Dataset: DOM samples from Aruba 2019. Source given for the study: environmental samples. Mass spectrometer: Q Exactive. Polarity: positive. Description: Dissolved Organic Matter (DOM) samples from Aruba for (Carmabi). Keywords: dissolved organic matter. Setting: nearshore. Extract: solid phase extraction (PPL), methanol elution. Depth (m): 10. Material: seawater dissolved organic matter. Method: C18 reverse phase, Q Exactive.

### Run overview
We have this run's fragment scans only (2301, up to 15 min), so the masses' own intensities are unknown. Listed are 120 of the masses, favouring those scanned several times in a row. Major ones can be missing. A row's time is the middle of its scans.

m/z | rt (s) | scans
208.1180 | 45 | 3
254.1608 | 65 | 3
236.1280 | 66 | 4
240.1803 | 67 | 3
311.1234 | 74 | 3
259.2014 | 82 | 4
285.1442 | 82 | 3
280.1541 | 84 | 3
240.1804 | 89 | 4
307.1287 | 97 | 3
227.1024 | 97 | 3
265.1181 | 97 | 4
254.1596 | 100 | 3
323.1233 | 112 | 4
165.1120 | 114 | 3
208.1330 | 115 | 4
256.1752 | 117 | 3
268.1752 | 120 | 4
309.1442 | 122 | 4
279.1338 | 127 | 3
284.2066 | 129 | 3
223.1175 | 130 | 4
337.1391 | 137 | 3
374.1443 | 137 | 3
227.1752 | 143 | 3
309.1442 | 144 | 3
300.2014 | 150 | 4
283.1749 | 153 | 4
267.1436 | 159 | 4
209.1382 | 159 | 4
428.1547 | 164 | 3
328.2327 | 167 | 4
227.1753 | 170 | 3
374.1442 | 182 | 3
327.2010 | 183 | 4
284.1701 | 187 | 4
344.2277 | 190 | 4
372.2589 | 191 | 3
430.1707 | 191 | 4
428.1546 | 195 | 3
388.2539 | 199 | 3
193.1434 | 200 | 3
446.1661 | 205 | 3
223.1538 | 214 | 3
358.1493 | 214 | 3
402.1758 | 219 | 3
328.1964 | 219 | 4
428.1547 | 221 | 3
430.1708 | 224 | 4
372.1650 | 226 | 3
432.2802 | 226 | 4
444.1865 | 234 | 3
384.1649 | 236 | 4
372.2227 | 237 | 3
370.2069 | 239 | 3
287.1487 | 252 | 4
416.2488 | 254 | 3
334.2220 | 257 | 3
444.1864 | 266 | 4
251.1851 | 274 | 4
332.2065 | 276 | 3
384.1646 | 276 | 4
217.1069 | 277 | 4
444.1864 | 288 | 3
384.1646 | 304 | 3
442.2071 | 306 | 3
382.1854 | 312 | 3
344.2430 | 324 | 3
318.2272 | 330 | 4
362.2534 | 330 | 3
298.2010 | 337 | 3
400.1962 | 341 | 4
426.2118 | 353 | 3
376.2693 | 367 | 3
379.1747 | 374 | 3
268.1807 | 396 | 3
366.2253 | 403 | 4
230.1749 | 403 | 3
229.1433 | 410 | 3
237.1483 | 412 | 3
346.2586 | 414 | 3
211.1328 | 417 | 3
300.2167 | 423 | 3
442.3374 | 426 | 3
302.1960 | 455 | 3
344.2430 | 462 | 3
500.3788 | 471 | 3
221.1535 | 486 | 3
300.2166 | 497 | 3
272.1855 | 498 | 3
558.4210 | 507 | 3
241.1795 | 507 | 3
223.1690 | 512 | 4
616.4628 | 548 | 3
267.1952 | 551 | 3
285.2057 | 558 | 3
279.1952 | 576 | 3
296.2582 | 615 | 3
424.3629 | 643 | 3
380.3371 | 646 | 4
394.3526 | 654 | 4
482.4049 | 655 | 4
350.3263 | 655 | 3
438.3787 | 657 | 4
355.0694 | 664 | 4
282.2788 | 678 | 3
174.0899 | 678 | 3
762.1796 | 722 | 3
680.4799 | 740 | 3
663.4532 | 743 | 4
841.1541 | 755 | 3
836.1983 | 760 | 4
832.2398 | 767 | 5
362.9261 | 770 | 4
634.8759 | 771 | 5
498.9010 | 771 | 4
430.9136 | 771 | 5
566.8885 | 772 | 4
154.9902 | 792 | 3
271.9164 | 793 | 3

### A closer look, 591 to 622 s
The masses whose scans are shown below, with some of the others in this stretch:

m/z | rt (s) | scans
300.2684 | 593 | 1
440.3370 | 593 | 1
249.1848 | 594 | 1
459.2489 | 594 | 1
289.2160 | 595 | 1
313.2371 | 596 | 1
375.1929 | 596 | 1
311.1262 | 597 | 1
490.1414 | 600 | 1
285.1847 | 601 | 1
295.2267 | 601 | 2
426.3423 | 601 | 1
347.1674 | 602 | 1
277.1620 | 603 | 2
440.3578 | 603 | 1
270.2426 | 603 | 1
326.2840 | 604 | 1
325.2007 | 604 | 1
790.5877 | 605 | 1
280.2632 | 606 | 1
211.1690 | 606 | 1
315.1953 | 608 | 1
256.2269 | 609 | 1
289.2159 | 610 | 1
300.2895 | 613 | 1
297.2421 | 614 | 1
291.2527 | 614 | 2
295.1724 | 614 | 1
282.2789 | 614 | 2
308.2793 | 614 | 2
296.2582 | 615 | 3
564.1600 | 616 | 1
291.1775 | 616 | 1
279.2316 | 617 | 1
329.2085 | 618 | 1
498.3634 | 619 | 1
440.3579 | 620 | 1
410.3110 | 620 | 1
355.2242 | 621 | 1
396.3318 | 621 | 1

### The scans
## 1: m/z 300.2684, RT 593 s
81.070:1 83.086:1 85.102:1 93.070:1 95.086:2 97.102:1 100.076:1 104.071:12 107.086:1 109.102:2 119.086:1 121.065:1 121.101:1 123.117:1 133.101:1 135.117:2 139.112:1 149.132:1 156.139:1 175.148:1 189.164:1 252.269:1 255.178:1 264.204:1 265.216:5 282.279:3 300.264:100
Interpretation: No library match. Formula: undetermined. Low-mass fragments fit 149.132 C11H17+, 135.117 C10H15+, 133.101 C10H13+, 123.117 C9H15+, 121.101 C9H13+, 119.086 C9H11+, 109.102 C8H13+, 107.086 C8H11+, 100.076 C5H10NO+, 95.086 C7H11+, 93.070 C7H9+, 83.086 C6H11+, 81.070 C6H9+.

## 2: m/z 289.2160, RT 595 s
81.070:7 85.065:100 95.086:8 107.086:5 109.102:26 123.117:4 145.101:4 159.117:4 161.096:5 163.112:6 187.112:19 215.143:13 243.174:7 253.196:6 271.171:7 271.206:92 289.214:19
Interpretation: The ion is C19H29O2+.
Peak formulas, by exact mass:
m/z 81.070 C6H9+
m/z 85.065 C5H9O+
m/z 95.086 C7H11+
m/z 107.086 C8H11+
m/z 109.102 C8H13+
m/z 123.117 C9H15+
m/z 145.101 C11H13+
m/z 159.117 C12H15+
m/z 161.096 C11H13O+
m/z 163.112 C11H15O+
m/z 187.112 C13H15O+
m/z 215.143 C15H19O+ (C4H10O lost)
m/z 243.174 C17H23O+ (C2H6O lost)
m/z 253.196 C19H25+ (2 H2O lost)
m/z 271.206 C19H27O+ (H2O lost)
m/z 289.214 precursor

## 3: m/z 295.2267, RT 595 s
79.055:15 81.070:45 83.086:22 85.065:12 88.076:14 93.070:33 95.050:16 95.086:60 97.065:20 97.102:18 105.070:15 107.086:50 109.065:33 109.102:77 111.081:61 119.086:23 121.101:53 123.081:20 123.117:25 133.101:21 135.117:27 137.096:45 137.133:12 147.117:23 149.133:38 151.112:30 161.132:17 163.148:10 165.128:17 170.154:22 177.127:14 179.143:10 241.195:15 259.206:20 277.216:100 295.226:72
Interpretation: The ion is C18H31O3+.
Peak formulas, by exact mass:
m/z 79.055 C6H7+
m/z 81.070 C6H9+
m/z 83.086 C6H11+
m/z 85.065 C5H9O+
m/z 93.070 C7H9+
m/z 95.050 C6H7O+
m/z 95.086 C7H11+
m/z 97.065 C6H9O+
m/z 97.102 C7H13+
m/z 105.070 C8H9+
m/z 107.086 C8H11+
m/z 109.065 C7H9O+
m/z 109.102 C8H13+
m/z 111.081 C7H11O+
m/z 119.086 C9H11+
m/z 121.101 C9H13+
m/z 123.081 C8H11O+
m/z 123.117 C9H15+
m/z 133.101 C10H13+
m/z 135.117 C10H15+
m/z 137.096 C9H13O+
m/z 137.133 C10H17+
m/z 147.117 C11H15+
m/z 149.133 C11H17+
m/z 151.112 C10H15O+
m/z 161.132 C12H17+
m/z 163.148 C12H19+
m/z 165.128 C11H17O+
m/z 177.127 C12H17O+
m/z 179.143 C12H19O+
m/z 241.195 C18H25+ (3 H2O lost)
m/z 259.206 C18H27O+ (2 H2O lost)
m/z 277.216 C18H29O2+ (H2O lost)
m/z 295.226 precursor

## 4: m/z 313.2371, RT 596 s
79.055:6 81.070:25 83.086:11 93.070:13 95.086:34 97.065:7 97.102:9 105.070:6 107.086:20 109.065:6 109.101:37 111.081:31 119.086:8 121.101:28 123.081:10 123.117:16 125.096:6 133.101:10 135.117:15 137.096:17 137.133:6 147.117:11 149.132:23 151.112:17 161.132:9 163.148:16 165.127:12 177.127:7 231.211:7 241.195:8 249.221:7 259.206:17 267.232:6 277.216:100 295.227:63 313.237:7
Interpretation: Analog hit: FA 18:2;O3 | [M+H-H2O]+ | delta +2.0157 | +H2. 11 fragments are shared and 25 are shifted. Ion formula C18H33O4+. Most simply two more hydrogens (a reduced form), position undetermined. The link is tentative.
Peak formulas, by exact mass:
m/z 79.055 C6H7+
m/z 81.070 C6H9+
m/z 83.086 C6H11+
m/z 93.070 C7H9+
m/z 95.086 C7H11+
m/z 97.065 C6H9O+
m/z 97.102 C7H13+
m/z 105.070 C8H9+
m/z 107.086 C8H11+
m/z 109.065 C7H9O+
m/z 109.101 C8H13+
m/z 111.081 C7H11O+
m/z 119.086 C9H11+
m/z 121.101 C9H13+
m/z 123.081 C8H11O+
m/z 123.117 C9H15+
m/z 125.096 C8H13O+
m/z 133.101 C10H13+
m/z 135.117 C10H15+
m/z 137.096 C9H13O+
m/z 137.133 C10H17+
m/z 147.117 C11H15+
m/z 149.132 C11H17+
m/z 151.112 C10H15O+
m/z 161.132 C12H17+
m/z 163.148 C12H19+
m/z 165.127 C11H17O+
m/z 231.211 C17H27+
m/z 241.195 C18H25+
m/z 259.206 C18H27O+ (3 H2O lost)
m/z 277.216 C18H29O2+ (2 H2O lost)
m/z 295.227 C18H31O3+ (H2O lost)
m/z 313.237 precursor

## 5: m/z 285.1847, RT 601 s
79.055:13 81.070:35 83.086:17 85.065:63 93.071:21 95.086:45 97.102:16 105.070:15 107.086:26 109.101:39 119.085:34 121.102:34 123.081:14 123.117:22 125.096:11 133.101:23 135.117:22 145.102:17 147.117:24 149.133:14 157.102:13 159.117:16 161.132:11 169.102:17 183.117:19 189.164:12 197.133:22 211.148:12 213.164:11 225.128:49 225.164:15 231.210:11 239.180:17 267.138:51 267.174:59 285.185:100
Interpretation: The ion is C19H25O2+.
Peak formulas, by exact mass:
m/z 79.055 C6H7+
m/z 81.070 C6H9+
m/z 83.086 C6H11+
m/z 85.065 C5H9O+
m/z 93.071 C7H9+
m/z 95.086 C7H11+
m/z 97.102 C7H13+
m/z 105.070 C8H9+
m/z 107.086 C8H11+
m/z 109.101 C8H13+
m/z 119.085 C9H11+
m/z 121.102 C9H13+
m/z 123.081 C8H11O+
m/z 123.117 C9H15+
m/z 125.096 C8H13O+
m/z 133.101 C10H13+
m/z 135.117 C10H15+
m/z 145.102 C11H13+
m/z 147.117 C11H15+
m/z 149.133 C11H17+
m/z 157.102 C12H13+
m/z 159.117 C12H15+
m/z 161.132 C12H17+
m/z 169.102 C13H13+
m/z 183.117 C14H15+
m/z 189.164 C14H21+ (C5H4O2 lost)
m/z 197.133 C15H17+ (C4H8O2 lost)
m/z 211.148 C16H19+ (C3H6O2 lost)
m/z 213.164 C16H21+ (C3H4O2 lost)
m/z 225.128 C16H17O+ (C3H8O lost)
m/z 225.164 C17H21+ (C2H4O2 lost)
m/z 239.180 C18H23+ (CH2O2 lost)
m/z 267.174 C19H23O+ (H2O lost)
m/z 285.185 precursor

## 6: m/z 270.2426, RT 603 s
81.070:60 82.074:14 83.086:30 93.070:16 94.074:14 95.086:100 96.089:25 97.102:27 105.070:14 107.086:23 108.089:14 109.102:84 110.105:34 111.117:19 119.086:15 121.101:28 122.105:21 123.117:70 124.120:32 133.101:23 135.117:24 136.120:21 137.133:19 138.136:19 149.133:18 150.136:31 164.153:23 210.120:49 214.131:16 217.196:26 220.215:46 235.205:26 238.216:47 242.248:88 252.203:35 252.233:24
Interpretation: The ion is C16H32NO2+.
Peak formulas, by exact mass:
m/z 81.070 C6H9+
m/z 83.086 C6H11+
m/z 93.070 C7H9+
m/z 95.086 C7H11+
m/z 97.102 C7H13+
m/z 105.070 C8H9+
m/z 107.086 C8H11+
m/z 109.102 C8H13+
m/z 111.117 C8H15+
m/z 119.086 C9H11+
m/z 121.101 C9H13+
m/z 123.117 C9H15+
m/z 133.101 C10H13+
m/z 135.117 C10H15+
m/z 137.133 C10H17+
m/z 217.196 C16H25+ (2 H2O + NH3 lost)
m/z 235.205 C16H27O+ (H2O + NH3 lost)
m/z 238.216 C15H28NO+ (CH4O lost)
m/z 242.248 C15H32NO+ (CO lost)
m/z 252.233 C16H30NO+ (H2O lost)

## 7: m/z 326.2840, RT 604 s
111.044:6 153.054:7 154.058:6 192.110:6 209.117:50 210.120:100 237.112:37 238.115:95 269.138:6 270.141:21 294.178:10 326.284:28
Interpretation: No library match. Formula: undetermined. Low-mass fragments fit 111.044 C6H7O2+.

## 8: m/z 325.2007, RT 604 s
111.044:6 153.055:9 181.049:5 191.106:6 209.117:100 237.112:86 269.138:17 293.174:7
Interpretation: Ion C18H29O5+, likely [M+H]+ of C18H28O5; structure open.
Peak formulas, by exact mass:
m/z 111.044 C6H7O2+
m/z 153.055 C8H9O3+
m/z 181.049 C9H9O4+
m/z 191.106 C12H15O2+
m/z 209.117 C12H17O3+
m/z 237.112 C13H17O4+ (C5H12O lost)
m/z 269.138 C14H21O5+ (C4H8 lost)
m/z 293.174 C17H25O4+ (CH4O lost)

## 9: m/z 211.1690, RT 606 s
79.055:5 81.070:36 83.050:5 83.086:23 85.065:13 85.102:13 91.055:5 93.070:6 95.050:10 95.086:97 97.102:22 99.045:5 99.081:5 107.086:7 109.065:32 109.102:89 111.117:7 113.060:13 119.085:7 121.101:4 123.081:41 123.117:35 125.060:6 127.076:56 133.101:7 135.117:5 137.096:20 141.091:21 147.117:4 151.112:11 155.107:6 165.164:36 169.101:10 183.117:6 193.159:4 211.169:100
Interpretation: Ion C13H23O2+, likely [M+H]+ of C13H22O2; structure open.
Peak formulas, by exact mass:
m/z 79.055 C6H7+
m/z 81.070 C6H9+
m/z 83.050 C5H7O+
m/z 83.086 C6H11+
m/z 85.065 C5H9O+
m/z 85.102 C6H13+
m/z 91.055 C7H7+
m/z 93.070 C7H9+
m/z 95.050 C6H7O+
m/z 95.086 C7H11+
m/z 97.102 C7H13+
m/z 99.045 C5H7O2+
m/z 99.081 C6H11O+
m/z 107.086 C8H11+
m/z 109.065 C7H9O+
m/z 109.102 C8H13+
m/z 111.117 C8H15+
m/z 113.060 C6H9O2+ (C7H14 lost)
m/z 121.101 C9H13+ (C4H10O2 lost)
m/z 123.081 C8H11O+ (C5H12O lost)
m/z 123.117 C9H15+ (C4H8O2 lost)
m/z 125.060 C7H9O2+ (C6H14 lost)
m/z 127.076 C7H11O2+ (C6H12 lost)
m/z 133.101 C10H13+
m/z 135.117 C10H15+ (C3H8O2 lost)
m/z 137.096 C9H13O+ (C4H10O lost)
m/z 141.091 C8H13O2+ (C5H10 lost)
m/z 147.117 C11H15+
m/z 151.112 C10H15O+ (C3H8O lost)
m/z 155.107 C9H15O2+ (C4H8 lost)
m/z 165.164 C12H21+ (CH2O2 lost)
m/z 193.159 C13H21O+ (H2O lost)
m/z 211.169 precursor

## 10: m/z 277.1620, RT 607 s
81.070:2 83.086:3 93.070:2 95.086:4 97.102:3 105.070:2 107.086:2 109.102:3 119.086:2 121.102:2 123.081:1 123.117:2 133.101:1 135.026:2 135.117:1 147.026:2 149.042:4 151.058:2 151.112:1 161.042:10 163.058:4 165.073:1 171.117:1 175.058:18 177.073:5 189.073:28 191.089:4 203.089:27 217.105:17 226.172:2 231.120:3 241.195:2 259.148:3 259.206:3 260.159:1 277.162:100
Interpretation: The ion is C17H25OS+.
Peak formulas, by exact mass:
m/z 81.070 C6H9+
m/z 83.086 C6H11+
m/z 93.070 C7H9+
m/z 95.086 C7H11+
m/z 97.102 C7H13+
m/z 105.070 C8H9+
m/z 107.086 C8H11+
m/z 109.102 C8H13+
m/z 119.086 C9H11+
m/z 121.102 C9H13+
m/z 123.081 C8H11O+
m/z 123.117 C9H15+
m/z 133.101 C10H13+
m/z 135.026 C8H7S+
m/z 135.117 C10H15+
m/z 147.026 C9H7S+
m/z 149.042 C9H9S+
m/z 151.058 C9H11S+
m/z 151.112 C10H15O+
m/z 161.042 C10H9S+
m/z 163.058 C10H11S+
m/z 165.073 C10H13S+
m/z 171.117 C13H15+
m/z 175.058 C11H11S+
m/z 177.073 C11H13S+
m/z 189.073 C12H13S+ (C5H12O lost)
m/z 191.089 C12H15S+ (C5H10O lost)
m/z 203.089 C13H15S+ (C4H10O lost)
m/z 217.105 C14H17S+ (C3H8O lost)
m/z 231.120 C15H19S+ (C2H6O lost)
m/z 277.162 precursor

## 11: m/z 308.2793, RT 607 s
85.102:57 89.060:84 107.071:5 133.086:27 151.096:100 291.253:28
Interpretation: Tentatively 2-[2-(2-decoxyethoxy)ethoxy]ethanol, CCCCCCCCCCOCCOCCOCCO or a related isomer (C16H34O4, [M+NH4]+). Class: Organooxygen compounds.
Peak formulas, by exact mass:
m/z 85.102 C6H13+
m/z 107.071 C4H11O3+
m/z 151.096 C6H15O4+
m/z 291.253 C16H35O4+ (NH3 lost)

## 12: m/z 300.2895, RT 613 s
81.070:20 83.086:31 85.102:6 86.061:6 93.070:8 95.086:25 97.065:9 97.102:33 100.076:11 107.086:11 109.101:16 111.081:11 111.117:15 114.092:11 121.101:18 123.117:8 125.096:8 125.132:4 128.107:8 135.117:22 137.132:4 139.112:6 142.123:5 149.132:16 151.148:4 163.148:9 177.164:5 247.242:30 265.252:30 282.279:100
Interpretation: The ion is C18H38NO2+.
Peak formulas, by exact mass:
m/z 81.070 C6H9+
m/z 83.086 C6H11+
m/z 85.102 C6H13+
m/z 86.061 C4H8NO+
m/z 93.070 C7H9+
m/z 95.086 C7H11+
m/z 97.065 C6H9O+
m/z 97.102 C7H13+
m/z 100.076 C5H10NO+
m/z 107.086 C8H11+
m/z 109.101 C8H13+
m/z 111.081 C7H11O+
m/z 111.117 C8H15+
m/z 114.092 C6H12NO+
m/z 121.101 C9H13+
m/z 123.117 C9H15+
m/z 125.096 C8H13O+
m/z 125.132 C9H17+
m/z 128.107 C7H14NO+
m/z 135.117 C10H15+
m/z 137.132 C10H17+
m/z 139.112 C9H15O+
m/z 142.123 C8H16NO+
m/z 149.132 C11H17+
m/z 151.148 C11H19+
m/z 163.148 C12H19+
m/z 247.242 C18H31+ (2 H2O + NH3 lost)
m/z 265.252 C18H33O+ (H2O + NH3 lost)
m/z 282.279 C18H36NO+ (H2O lost)

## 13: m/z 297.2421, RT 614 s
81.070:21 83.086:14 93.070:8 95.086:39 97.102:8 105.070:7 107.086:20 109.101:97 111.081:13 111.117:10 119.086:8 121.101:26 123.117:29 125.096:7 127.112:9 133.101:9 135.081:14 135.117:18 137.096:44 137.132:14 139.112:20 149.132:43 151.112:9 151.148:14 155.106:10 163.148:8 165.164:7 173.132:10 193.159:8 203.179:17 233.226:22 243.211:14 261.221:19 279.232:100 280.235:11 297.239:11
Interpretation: Ion C18H33O3+, likely [M+H]+ of C18H32O3; structure open.
Peak formulas, by exact mass:
m/z 81.070 C6H9+
m/z 83.086 C6H11+
m/z 93.070 C7H9+
m/z 95.086 C7H11+
m/z 97.102 C7H13+
m/z 105.070 C8H9+
m/z 107.086 C8H11+
m/z 109.101 C8H13+
m/z 111.081 C7H11O+
m/z 111.117 C8H15+
m/z 119.086 C9H11+
m/z 121.101 C9H13+
m/z 123.117 C9H15+
m/z 125.096 C8H13O+
m/z 127.112 C8H15O+
m/z 133.101 C10H13+
m/z 135.081 C9H11O+
m/z 135.117 C10H15+
m/z 137.096 C9H13O+
m/z 137.132 C10H17+
m/z 139.112 C9H15O+
m/z 149.132 C11H17+
m/z 151.112 C10H15O+
m/z 151.148 C11H19+
m/z 155.106 C9H15O2+
m/z 163.148 C12H19+
m/z 165.164 C12H21+
m/z 193.159 C13H21O+
m/z 203.179 C15H23+
m/z 233.226 C17H29+ (CH2O2 + H2O lost)
m/z 243.211 C18H27+ (3 H2O lost)
m/z 261.221 C18H29O+ (2 H2O lost)
m/z 279.232 C18H31O2+ (H2O lost)

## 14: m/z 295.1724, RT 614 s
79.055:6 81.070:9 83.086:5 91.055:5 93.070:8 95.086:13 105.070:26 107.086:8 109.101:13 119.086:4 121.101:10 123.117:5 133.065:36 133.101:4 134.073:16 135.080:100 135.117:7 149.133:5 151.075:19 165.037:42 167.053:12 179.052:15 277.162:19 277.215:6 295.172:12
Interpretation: Best ion formula, uncertain: C17H27O2S+.
Peak formulas, by exact mass:
m/z 79.055 C6H7+
m/z 81.070 C6H9+
m/z 83.086 C6H11+
m/z 91.055 C7H7+
m/z 93.070 C7H9+
m/z 95.086 C7H11+
m/z 105.070 C8H9+
m/z 107.086 C8H11+
m/z 109.101 C8H13+
m/z 119.086 C9H11+
m/z 121.101 C9H13+
m/z 123.117 C9H15+
m/z 133.065 C9H9O+
m/z 133.101 C10H13+
m/z 134.073 C9H10O+•
m/z 135.080 C9H11O+
m/z 135.117 C10H15+
m/z 149.133 C11H17+
m/z 151.075 C9H11O2+
m/z 165.037 C9H9OS+
m/z 167.053 C9H11OS+
m/z 179.052 C10H11OS+
m/z 277.162 C17H25OS+ (H2O lost)
m/z 295.172 precursor

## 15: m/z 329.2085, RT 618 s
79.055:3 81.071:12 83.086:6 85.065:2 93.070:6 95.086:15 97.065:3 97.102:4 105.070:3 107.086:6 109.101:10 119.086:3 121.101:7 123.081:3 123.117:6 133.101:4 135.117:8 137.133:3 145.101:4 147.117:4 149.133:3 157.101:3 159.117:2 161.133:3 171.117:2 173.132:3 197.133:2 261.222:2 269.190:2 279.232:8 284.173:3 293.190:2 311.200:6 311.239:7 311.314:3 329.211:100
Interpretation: Comes out with scan 11, and together they fit one molecule, C16H34O4, as [M+NH4]+ there and [M+K]+ here. Without that clue: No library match. Formula: undetermined. Low-mass fragments fit 173.132 C13H17+, 161.133 C12H17+, 159.117 C12H15+, 149.133 C11H17+, 147.117 C11H15+, 145.101 C11H13+, 137.133 C10H17+, 135.117 C10H15+, 133.101 C10H13+, 123.117 C9H15+, 123.081 C8H11O+, 121.101 C9H13+, 119.086 C9H11+, 109.101 C8H13+, 107.086 C8H11+, 105.070 C8H9+, 97.102 C7H13+, 97.065 C6H9O+, 95.086 C7H11+, 93.070 C7H9+, 85.065 C5H9O+, 83.086 C6H11+, 79.055 C6H7+.

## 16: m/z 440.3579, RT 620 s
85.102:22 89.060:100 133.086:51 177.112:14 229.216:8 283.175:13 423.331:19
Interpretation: Ion C22H50NO7+, likely [M+NH4]+ of C22H46O7; structure open. Class: Organooxygen compounds.
Peak formulas, by exact mass:
m/z 85.102 C6H13+
m/z 89.060 C4H9O2+
m/z 133.086 C6H13O3+
m/z 177.112 C8H17O4+
m/z 229.216 C14H29O2+
m/z 283.175 C12H27O7+
m/z 423.331 C22H47O7+ (NH3 lost)
Possible structures for C22H46O7 [M+NH4]+ (probability):
CCCCCCCCCCOCCOCCOCCOCCOCCOCCO 45%
CC(C)CCCCCCCOCCOCCOCCOCCOCCOCCO 6%
other 49%

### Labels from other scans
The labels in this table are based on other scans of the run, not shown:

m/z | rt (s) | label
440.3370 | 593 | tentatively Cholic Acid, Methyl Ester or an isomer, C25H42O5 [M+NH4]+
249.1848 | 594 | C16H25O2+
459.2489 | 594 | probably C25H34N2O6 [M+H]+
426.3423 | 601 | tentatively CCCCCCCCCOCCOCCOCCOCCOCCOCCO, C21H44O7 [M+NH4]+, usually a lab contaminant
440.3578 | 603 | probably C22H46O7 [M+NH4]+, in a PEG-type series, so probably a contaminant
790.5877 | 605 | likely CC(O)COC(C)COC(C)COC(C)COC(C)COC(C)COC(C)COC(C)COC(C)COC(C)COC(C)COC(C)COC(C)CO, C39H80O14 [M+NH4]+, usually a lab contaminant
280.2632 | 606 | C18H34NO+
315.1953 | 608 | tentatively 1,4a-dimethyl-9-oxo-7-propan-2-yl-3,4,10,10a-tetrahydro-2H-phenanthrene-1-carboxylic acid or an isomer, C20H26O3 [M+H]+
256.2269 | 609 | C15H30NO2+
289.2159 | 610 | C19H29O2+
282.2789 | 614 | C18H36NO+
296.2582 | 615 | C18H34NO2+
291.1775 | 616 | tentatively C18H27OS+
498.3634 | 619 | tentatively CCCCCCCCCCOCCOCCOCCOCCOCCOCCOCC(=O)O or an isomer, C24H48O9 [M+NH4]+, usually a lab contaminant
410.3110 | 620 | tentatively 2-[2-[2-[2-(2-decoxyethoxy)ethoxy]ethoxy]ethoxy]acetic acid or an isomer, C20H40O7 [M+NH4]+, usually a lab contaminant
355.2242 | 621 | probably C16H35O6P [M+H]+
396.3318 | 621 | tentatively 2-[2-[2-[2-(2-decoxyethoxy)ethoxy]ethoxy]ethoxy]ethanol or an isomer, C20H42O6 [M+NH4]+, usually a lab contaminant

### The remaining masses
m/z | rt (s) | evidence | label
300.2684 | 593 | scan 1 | unlabelled
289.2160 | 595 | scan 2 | C19H29O2+
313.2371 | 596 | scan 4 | C18H33O4+
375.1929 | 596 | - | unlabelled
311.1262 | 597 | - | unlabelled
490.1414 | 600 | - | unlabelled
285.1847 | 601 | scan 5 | C19H25O2+
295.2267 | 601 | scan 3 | C18H31O3+
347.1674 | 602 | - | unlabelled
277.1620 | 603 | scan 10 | C17H25OS+
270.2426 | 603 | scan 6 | C16H32NO2+
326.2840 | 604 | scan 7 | unlabelled
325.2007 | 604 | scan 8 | probably C18H28O5 [M+H]+
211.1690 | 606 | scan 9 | probably C13H22O2 [M+H]+
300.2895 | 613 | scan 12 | C18H38NO2+
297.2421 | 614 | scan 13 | probably C18H32O3 [M+H]+
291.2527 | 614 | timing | probably [M+H]+ of the molecule that gives 308.2793 (tentatively 2-[2-(2-decoxyethoxy)ethoxy]ethanol or an isomer), usually a lab contaminant
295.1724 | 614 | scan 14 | tentatively C17H27O2S+
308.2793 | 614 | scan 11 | tentatively 2-[2-(2-decoxyethoxy)ethoxy]ethanol or an isomer, C16H34O4 [M+NH4]+, usually a lab contaminant
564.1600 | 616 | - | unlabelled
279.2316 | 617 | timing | probably [M+H-H2O]+ of the molecule that gives 297.2421 (C18H32O3)
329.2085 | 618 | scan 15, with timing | probably [M+K]+ of the molecule that gives 308.2793 (tentatively 2-[2-(2-decoxyethoxy)ethoxy]ethanol or an isomer), usually a lab contaminant
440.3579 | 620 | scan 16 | probably C22H46O7 [M+NH4]+, in a PEG-type series, so probably a contaminant

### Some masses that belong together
- At 614 s, 2 masses probably come from one molecule, C18H32O3: 297.2421 [M+H]+ and 279.2316 [M+H-H2O]+.
- At 614 s, 3 masses probably come from one molecule, tentatively 2-[2-(2-decoxyethoxy)ethoxy]ethanol or an isomer (C16H34O4), usually a lab contaminant: 308.2793 [M+NH4]+, 291.2527 [M+H]+ and 329.2085 [M+K]+.